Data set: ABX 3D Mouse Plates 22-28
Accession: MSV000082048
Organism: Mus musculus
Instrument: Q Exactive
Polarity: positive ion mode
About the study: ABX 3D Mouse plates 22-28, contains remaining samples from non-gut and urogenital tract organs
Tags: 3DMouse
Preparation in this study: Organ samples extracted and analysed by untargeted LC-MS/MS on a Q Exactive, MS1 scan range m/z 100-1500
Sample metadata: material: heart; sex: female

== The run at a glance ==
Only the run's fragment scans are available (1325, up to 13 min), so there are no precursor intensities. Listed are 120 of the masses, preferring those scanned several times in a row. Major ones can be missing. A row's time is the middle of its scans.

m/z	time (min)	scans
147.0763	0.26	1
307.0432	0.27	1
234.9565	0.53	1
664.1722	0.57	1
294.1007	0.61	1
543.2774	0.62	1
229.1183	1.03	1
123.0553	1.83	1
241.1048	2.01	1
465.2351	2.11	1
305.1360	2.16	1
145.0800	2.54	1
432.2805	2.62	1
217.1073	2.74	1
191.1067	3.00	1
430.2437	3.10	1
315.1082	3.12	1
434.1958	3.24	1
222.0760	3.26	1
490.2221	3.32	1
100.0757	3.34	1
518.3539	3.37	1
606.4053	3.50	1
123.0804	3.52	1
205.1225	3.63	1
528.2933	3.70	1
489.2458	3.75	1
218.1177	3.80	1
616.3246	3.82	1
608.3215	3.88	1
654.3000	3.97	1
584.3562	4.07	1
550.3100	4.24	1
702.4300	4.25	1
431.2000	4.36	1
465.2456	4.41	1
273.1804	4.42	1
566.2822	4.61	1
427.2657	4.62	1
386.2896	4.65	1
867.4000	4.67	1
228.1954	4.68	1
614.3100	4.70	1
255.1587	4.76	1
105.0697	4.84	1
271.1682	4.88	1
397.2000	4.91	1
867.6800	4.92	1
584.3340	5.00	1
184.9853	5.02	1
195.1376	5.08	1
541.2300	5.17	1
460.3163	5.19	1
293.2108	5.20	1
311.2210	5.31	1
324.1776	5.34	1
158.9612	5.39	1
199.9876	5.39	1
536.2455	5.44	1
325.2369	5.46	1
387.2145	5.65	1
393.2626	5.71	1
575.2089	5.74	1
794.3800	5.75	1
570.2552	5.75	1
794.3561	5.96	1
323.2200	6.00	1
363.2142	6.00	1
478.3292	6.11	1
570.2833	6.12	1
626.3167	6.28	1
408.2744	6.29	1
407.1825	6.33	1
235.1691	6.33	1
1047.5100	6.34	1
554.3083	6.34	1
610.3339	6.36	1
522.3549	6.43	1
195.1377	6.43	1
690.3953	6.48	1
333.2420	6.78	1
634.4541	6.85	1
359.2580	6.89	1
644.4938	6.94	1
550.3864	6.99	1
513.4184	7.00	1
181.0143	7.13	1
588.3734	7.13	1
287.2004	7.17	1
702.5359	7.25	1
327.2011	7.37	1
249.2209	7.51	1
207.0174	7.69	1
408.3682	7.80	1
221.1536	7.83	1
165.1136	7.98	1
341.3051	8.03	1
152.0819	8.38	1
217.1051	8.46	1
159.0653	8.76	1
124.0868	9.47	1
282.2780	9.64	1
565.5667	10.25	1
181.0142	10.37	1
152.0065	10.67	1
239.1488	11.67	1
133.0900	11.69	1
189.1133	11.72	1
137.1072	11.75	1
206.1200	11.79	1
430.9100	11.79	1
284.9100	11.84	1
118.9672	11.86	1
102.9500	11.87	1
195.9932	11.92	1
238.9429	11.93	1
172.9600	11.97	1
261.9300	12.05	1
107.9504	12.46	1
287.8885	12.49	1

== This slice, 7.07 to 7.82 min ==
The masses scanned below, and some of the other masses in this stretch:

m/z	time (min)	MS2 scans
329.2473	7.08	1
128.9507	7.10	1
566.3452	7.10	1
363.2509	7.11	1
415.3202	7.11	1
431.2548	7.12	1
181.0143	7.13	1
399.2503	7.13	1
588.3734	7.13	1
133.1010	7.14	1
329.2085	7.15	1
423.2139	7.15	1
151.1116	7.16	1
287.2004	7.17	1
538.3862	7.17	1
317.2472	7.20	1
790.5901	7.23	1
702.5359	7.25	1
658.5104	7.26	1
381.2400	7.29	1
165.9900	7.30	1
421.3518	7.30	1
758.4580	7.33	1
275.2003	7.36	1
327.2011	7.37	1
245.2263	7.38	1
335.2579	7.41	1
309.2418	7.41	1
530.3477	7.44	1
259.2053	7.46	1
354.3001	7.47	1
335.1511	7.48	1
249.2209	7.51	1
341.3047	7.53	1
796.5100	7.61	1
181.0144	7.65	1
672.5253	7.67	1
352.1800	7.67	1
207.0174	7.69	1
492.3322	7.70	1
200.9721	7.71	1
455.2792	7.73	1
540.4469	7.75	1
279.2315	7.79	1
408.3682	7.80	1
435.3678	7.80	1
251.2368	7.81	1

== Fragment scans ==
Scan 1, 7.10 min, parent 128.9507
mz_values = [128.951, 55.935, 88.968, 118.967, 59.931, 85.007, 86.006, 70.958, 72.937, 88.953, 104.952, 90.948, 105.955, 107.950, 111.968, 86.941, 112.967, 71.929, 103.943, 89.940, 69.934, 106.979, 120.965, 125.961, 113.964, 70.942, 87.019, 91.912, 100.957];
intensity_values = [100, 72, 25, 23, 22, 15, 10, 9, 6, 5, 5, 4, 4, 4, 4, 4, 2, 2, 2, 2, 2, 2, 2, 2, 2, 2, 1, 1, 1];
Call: Likely inorganic or metal-containing ion.

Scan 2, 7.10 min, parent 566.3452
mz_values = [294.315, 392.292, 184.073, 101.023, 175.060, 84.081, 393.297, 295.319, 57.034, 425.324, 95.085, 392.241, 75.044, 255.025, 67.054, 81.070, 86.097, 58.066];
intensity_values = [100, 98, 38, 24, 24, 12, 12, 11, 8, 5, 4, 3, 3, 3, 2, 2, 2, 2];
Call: Tentatively the lipid PE O-22:2;O2 (C27H52NO9P, [M+H]+).
Assigned peaks:
  392.292 C20H43NO4P+ loss of C7H10O5
  294.315 C20H40N+
  184.073 C5H15NO4P+
  175.060 C7H11O5+
  101.023 C4H5O3+
  84.081 C5H10N+
  57.034 C3H5O+

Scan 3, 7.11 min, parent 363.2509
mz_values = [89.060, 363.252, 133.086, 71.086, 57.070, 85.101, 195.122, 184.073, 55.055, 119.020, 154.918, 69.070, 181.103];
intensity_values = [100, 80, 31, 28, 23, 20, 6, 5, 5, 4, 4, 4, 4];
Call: Low-mass fragments fit 133.086 C6H13O3+, 89.060 C4H9O2+, 85.101 C6H13+, 71.086 C5H11+, 57.070 C4H9+. Commonly read as 133.086 (polyethylene glycol unit), 89.060 (polyethylene glycol unit), though other structures fit.

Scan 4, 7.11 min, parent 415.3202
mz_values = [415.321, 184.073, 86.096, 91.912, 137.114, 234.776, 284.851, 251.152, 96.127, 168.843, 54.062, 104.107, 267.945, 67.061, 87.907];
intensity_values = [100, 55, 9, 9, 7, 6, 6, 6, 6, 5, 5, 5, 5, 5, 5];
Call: Low-mass fragments fit 104.107 C5H14NO+, 86.096 C5H12N+.

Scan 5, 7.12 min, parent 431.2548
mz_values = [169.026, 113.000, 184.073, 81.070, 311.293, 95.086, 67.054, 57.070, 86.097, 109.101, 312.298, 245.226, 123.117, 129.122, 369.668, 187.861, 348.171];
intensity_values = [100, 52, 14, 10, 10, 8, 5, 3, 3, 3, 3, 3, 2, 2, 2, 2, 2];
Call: Ranked ion formulas (unconfirmed): C22H40O6P+, score 0.63; C24H40KO4+, score 0.11. Top candidate: [M+H]+ of C22H39O6P. Assuming C22H40O6P+: fragment formulas: 169.026 C4H10O5P+, 113.000 CH6O4P+, 95.086 C7H11+, 81.070 C6H9+, 67.054 C5H7+.

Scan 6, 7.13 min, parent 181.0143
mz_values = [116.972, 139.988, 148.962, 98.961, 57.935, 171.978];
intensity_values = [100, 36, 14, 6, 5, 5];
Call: Likely inorganic or metal-containing ion.

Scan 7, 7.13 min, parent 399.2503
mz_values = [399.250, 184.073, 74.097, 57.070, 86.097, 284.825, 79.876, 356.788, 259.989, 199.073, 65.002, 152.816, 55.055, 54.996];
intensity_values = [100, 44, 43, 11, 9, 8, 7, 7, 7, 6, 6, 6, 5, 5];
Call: Low-mass fragments fit 86.097 C5H12N+, 74.097 C4H12N+, 57.070 C4H9+.

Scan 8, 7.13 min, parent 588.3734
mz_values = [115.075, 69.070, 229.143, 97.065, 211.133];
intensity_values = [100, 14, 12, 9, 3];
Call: Ranked ion formulas (unconfirmed): C30H54NO10+, score 0.78. Assuming C30H54NO10+: peaks explained: 229.143 C12H21O4+, 115.075 C6H11O2+, 97.065 C6H9O+, 69.070 C5H9+.

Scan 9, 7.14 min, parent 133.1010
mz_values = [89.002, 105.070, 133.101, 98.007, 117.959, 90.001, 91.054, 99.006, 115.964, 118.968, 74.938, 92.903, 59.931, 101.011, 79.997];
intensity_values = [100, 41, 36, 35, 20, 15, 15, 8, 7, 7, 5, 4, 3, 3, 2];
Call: Ion formula probably C10H13+. Some main peaks are unassigned, so the spectrum may be mixed.

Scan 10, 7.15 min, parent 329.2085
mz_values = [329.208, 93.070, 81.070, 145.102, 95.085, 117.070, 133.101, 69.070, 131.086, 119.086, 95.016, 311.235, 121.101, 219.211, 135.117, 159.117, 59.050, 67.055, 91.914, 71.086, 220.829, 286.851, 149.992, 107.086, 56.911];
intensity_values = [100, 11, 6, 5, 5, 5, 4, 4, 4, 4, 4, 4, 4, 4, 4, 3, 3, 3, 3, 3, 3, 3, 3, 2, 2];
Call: Ion formula probably C19H30NaO3+.
Structure candidates for C19H30O3 [M+Na]+, most likely first:
  Oxandrolone, CC12COC(=O)CC1CCC1C2CCC2(C)C1CCC2(C)O: 23%
  something else: 77%
Assigned peaks:
  329.208 C19H30NaO3+ precursor
  219.211 C16H27+ loss of C3H3NaO3
  159.117 C12H15+ loss of C7H15NaO3
  145.102 C11H13+ loss of C8H17NaO3
  135.117 C10H15+ loss of C9H15NaO3
  133.101 C10H13+ loss of C9H17NaO3
  131.086 C10H11+ loss of C9H19NaO3
  121.101 C9H13+
  119.086 C9H11+
  117.070 C9H9+
  107.086 C8H11+
  95.085 C7H11+
  93.070 C7H9+
  81.070 C6H9+
  71.086 C5H11+
  69.070 C5H9+
  67.055 C5H7+
  59.050 C3H7O+

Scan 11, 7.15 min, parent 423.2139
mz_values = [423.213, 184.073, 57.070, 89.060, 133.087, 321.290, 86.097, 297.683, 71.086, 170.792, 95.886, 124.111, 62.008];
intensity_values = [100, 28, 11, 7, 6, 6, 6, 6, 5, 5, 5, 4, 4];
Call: Low-mass fragments fit 133.087 C6H13O3+, 89.060 C4H9O2+, 86.097 C5H12N+, 71.086 C5H11+, 57.070 C4H9+. Commonly read as 133.087 (polyethylene glycol unit), 89.060 (polyethylene glycol unit), though other structures fit.

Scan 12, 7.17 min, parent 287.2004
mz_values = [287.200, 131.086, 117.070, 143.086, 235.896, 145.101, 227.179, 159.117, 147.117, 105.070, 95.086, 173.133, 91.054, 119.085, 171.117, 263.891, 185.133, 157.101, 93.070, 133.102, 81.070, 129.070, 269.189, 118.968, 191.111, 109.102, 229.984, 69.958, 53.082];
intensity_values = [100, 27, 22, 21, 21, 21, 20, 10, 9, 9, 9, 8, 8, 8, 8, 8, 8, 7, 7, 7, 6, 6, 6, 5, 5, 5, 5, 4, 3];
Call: Composition C19H27O2+; not identified further.
Assigned peaks:
  287.200 C19H27O2+ precursor
  269.189 C19H25O+ loss of H2O
  227.179 C17H23+ loss of C2H4O2
  185.133 C14H17+ loss of C5H10O2
  173.133 C13H17+ loss of C6H10O2
  171.117 C13H15+ loss of C6H12O2
  159.117 C12H15+ loss of C7H12O2
  157.101 C12H13+ loss of C7H14O2
  147.117 C11H15+ loss of C8H12O2
  145.101 C11H13+ loss of C8H14O2
  143.086 C11H11+ loss of C8H16O2
  133.102 C10H13+ loss of C9H14O2
  131.086 C10H11+ loss of C9H16O2
  129.070 C10H9+ loss of C9H18O2
  119.085 C9H11+ loss of C10H16O2
  117.070 C9H9+ loss of C10H18O2
  109.102 C8H13+ loss of C11H14O2
  105.070 C8H9+ loss of C11H18O2
  95.086 C7H11+ loss of C12H16O2
  93.070 C7H9+ loss of C12H18O2
  91.054 C7H7+ loss of C12H20O2
  81.070 C6H9+

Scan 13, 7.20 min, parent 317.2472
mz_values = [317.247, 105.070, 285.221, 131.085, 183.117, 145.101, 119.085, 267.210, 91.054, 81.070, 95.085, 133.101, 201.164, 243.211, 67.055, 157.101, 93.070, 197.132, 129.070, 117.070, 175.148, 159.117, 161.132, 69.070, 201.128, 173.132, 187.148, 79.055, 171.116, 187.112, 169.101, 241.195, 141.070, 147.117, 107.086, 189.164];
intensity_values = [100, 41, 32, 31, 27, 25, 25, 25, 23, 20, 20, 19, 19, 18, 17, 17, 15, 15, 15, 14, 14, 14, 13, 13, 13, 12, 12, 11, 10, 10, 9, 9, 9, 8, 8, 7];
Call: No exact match. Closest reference: FA 20:4;O ([M+H-H2O]+ 303.2319), shifted by +14.0157 (+CH2). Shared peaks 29, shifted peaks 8. Ion formula C21H33O2+. Probably one more CH2 (methylated form or homolog); the site is not known. The scaffold is a hypothesis.
Assigned peaks:
  317.247 C21H33O2+ precursor
  285.221 C20H29O+ loss of CH4O
  267.210 C20H27+
  243.211 C18H27+ loss of C3H6O2
  201.164 C15H21+ loss of C6H12O2
  201.128 C14H17O+ loss of C7H16O
  189.164 C14H21+ loss of C7H12O2
  187.148 C14H19+ loss of C7H14O2
  187.112 C13H15O+ loss of C8H18O
  175.148 C13H19+ loss of C8H14O2
  173.132 C13H17+ loss of C8H16O2
  171.116 C13H15+ loss of C8H18O2
  169.101 C13H13+
  161.132 C12H17+ loss of C9H16O2
  159.117 C12H15+ loss of C9H18O2
  157.101 C12H13+ loss of C9H20O2
  147.117 C11H15+ loss of C10H18O2
  145.101 C11H13+ loss of C10H20O2
  141.070 C11H9+
  133.101 C10H13+ loss of C11H20O2
  131.085 C10H11+ loss of C11H22O2
  129.070 C10H9+ loss of C11H24O2
  119.085 C9H11+ loss of C12H22O2
  117.070 C9H9+
  107.086 C8H11+
  105.070 C8H9+
  95.085 C7H11+
  93.070 C7H9+
  91.054 C7H7+
  81.070 C6H9+
  79.055 C6H7+
  69.070 C5H9+
  67.055 C5H7+

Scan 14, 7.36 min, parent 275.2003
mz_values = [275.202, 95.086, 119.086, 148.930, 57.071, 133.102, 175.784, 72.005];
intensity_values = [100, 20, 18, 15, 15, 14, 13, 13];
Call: Composition C18H27O2+; not identified further.
Assigned peaks:
  275.202 C18H27O2+ precursor
  133.102 C10H13+ loss of C8H14O2
  119.086 C9H11+ loss of C9H16O2
  95.086 C7H11+ loss of C11H16O2
  57.071 C4H9+

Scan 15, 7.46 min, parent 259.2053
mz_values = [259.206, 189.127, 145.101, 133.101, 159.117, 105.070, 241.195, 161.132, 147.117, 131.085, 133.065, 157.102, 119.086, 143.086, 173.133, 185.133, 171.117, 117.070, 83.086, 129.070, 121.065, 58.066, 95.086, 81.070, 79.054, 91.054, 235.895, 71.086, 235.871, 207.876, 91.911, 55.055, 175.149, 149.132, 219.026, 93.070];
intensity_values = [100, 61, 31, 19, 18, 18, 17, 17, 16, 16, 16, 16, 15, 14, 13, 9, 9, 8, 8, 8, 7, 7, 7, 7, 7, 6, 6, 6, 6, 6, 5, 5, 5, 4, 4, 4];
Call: Composition C18H27O+; not identified further.
Assigned peaks:
  259.206 C18H27O+ precursor
  241.195 C18H25+ loss of H2O
  189.127 C13H17O+ loss of C5H10
  185.133 C14H17+ loss of C4H10O
  175.149 C13H19+ loss of C5H8O
  173.133 C13H17+ loss of C5H10O
  171.117 C13H15+ loss of C5H12O
  161.132 C12H17+ loss of C6H10O
  159.117 C12H15+ loss of C6H12O
  157.102 C12H13+ loss of C6H14O
  149.132 C11H17+ loss of C7H10O
  147.117 C11H15+ loss of C7H12O
  145.101 C11H13+ loss of C7H14O
  143.086 C11H11+ loss of C7H16O
  133.101 C10H13+ loss of C8H14O
  133.065 C9H9O+ loss of C9H18
  131.085 C10H11+ loss of C8H16O
  129.070 C10H9+ loss of C8H18O
  121.065 C8H9O+ loss of C10H18
  119.086 C9H11+ loss of C9H16O
  117.070 C9H9+ loss of C9H18O
  105.070 C8H9+ loss of C10H18O
  95.086 C7H11+ loss of C11H16O
  93.070 C7H9+ loss of C11H18O
  91.054 C7H7+ loss of C11H20O
  83.086 C6H11+ loss of C12H16O
  81.070 C6H9+ loss of C12H18O
  79.054 C6H7+ loss of C12H20O
  71.086 C5H11+ loss of C13H16O
  55.055 C4H7+

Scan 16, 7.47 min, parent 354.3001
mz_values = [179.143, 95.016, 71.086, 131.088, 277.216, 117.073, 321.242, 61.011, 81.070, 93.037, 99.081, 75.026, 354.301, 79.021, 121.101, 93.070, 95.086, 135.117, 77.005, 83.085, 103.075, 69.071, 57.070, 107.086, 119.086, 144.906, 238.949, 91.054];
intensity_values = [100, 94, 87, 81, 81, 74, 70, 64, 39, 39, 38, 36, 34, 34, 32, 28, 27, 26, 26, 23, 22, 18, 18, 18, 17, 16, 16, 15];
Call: Composition C21H40NO3+; not identified further.
Assigned peaks:
  354.301 C21H40NO3+ precursor
  277.216 C18H29O2+
  179.143 C12H19O+ loss of C9H21NO2
  135.117 C10H15+
  121.101 C9H13+
  119.086 C9H11+
  107.086 C8H11+
  103.075 C5H11O2+
  99.081 C6H11O+
  95.086 C7H11+
  93.070 C7H9+
  91.054 C7H7+
  83.085 C6H11+
  81.070 C6H9+
  71.086 C5H11+
  69.071 C5H9+
  57.070 C4H9+

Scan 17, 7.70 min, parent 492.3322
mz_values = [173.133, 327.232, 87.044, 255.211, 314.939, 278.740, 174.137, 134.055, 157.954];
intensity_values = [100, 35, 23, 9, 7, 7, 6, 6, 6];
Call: Ion C28H46NO6+, likely [M+NH4]+ of C28H42O6; structure open.
Structure candidates for C28H42O6 [M+NH4]+, most likely first:
  CC(=O)OCCOCCOCCOC(=O)C1(C)CCCC2(C)c3ccc(C(C)C)cc3CCC12 (in silico): 21%
  something else: 79%
Assigned peaks:
  327.232 C22H31O2+ loss of C6H15NO4
  255.211 C19H27+
  173.133 C13H17+
  87.044 C4H7O2+

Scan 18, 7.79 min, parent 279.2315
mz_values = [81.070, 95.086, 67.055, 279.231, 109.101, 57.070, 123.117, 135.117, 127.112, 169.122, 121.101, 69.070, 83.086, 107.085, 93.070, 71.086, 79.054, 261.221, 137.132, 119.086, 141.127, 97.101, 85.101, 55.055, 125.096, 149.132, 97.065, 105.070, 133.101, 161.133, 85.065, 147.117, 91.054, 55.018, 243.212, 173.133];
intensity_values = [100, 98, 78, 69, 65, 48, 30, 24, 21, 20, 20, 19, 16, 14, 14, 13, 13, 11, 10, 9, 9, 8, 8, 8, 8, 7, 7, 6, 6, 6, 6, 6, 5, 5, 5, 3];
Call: Composition C18H31O2+; not identified further. Likely class: Fatty Acyls.
Assigned peaks:
  279.231 C18H31O2+ precursor
  261.221 C18H29O+ loss of H2O
  169.122 C10H17O2+ loss of C8H14
  161.133 C12H17+ loss of C6H14O2
  149.132 C11H17+ loss of C7H14O2
  147.117 C11H15+ loss of C7H16O2
  141.127 C9H17O+ loss of C9H14O
  137.132 C10H17+ loss of C8H14O2
  135.117 C10H15+ loss of C8H16O2
  133.101 C10H13+ loss of C8H18O2
  127.112 C8H15O+ loss of C10H16O
  125.096 C8H13O+ loss of C10H18O
  123.117 C9H15+ loss of C9H16O2
  121.101 C9H13+ loss of C9H18O2
  119.086 C9H11+ loss of C9H20O2
  109.101 C8H13+ loss of C10H18O2
  107.085 C8H11+ loss of C10H20O2
  105.070 C8H9+ loss of C10H22O2
  97.101 C7H13+ loss of C11H18O2
  97.065 C6H9O+ loss of C12H22O
  95.086 C7H11+ loss of C11H20O2
  93.070 C7H9+ loss of C11H22O2
  91.054 C7H7+ loss of C11H24O2
  85.101 C6H13+ loss of C12H18O2
  85.065 C5H9O+ loss of C13H22O
  83.086 C6H11+ loss of C12H20O2
  81.070 C6H9+ loss of C12H22O2
  79.054 C6H7+
  71.086 C5H11+
  69.070 C5H9+
  67.055 C5H7+
  57.070 C4H9+
  55.055 C4H7+
  55.018 C3H3O+

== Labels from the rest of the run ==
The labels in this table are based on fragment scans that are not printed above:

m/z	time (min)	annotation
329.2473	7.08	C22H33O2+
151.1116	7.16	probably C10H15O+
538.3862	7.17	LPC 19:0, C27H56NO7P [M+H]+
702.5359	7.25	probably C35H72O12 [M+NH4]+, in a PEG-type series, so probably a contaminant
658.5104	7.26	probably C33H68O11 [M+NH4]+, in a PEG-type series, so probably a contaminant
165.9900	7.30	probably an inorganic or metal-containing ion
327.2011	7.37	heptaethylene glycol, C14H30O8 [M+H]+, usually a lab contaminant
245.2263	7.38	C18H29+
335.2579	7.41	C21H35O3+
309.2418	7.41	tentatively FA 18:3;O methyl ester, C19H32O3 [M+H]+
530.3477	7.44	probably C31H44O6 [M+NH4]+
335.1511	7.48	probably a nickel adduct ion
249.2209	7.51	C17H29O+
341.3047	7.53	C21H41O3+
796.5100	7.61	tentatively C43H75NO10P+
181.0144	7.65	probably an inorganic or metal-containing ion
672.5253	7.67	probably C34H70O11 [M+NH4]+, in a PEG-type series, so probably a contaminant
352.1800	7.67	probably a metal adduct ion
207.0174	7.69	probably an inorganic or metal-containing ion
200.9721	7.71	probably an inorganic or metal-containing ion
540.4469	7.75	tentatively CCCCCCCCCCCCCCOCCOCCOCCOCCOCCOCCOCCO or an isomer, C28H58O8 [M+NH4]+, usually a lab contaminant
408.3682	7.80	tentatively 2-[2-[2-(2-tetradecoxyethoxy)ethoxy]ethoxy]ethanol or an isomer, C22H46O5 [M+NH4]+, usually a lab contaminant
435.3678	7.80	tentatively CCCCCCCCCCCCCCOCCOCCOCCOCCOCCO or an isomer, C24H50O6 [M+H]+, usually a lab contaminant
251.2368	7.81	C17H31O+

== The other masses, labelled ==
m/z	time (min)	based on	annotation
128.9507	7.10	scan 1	probably an inorganic or metal-containing ion
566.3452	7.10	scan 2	tentatively PE O-22:2;O2, C27H52NO9P [M+H]+
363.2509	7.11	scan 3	unassigned
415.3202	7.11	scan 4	unassigned
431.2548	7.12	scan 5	unassigned
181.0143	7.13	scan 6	probably an inorganic or metal-containing ion
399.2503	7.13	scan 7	unassigned
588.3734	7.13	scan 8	unassigned
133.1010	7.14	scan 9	tentatively C10H13+ (the spectrum may be mixed)
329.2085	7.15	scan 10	tentatively C19H30NaO3+
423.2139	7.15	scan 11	unassigned
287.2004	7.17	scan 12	C19H27O2+
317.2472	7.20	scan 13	C21H33O2+
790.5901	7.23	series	likely a PEG-type polymer or detergent, in a series with steps of C2H4O
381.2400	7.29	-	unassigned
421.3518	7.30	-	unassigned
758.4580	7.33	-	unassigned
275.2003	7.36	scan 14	C18H27O2+
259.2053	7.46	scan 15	C18H27O+
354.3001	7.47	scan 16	C21H40NO3+
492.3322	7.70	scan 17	probably C28H42O6 [M+NH4]+
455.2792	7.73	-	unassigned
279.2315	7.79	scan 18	C18H31O2+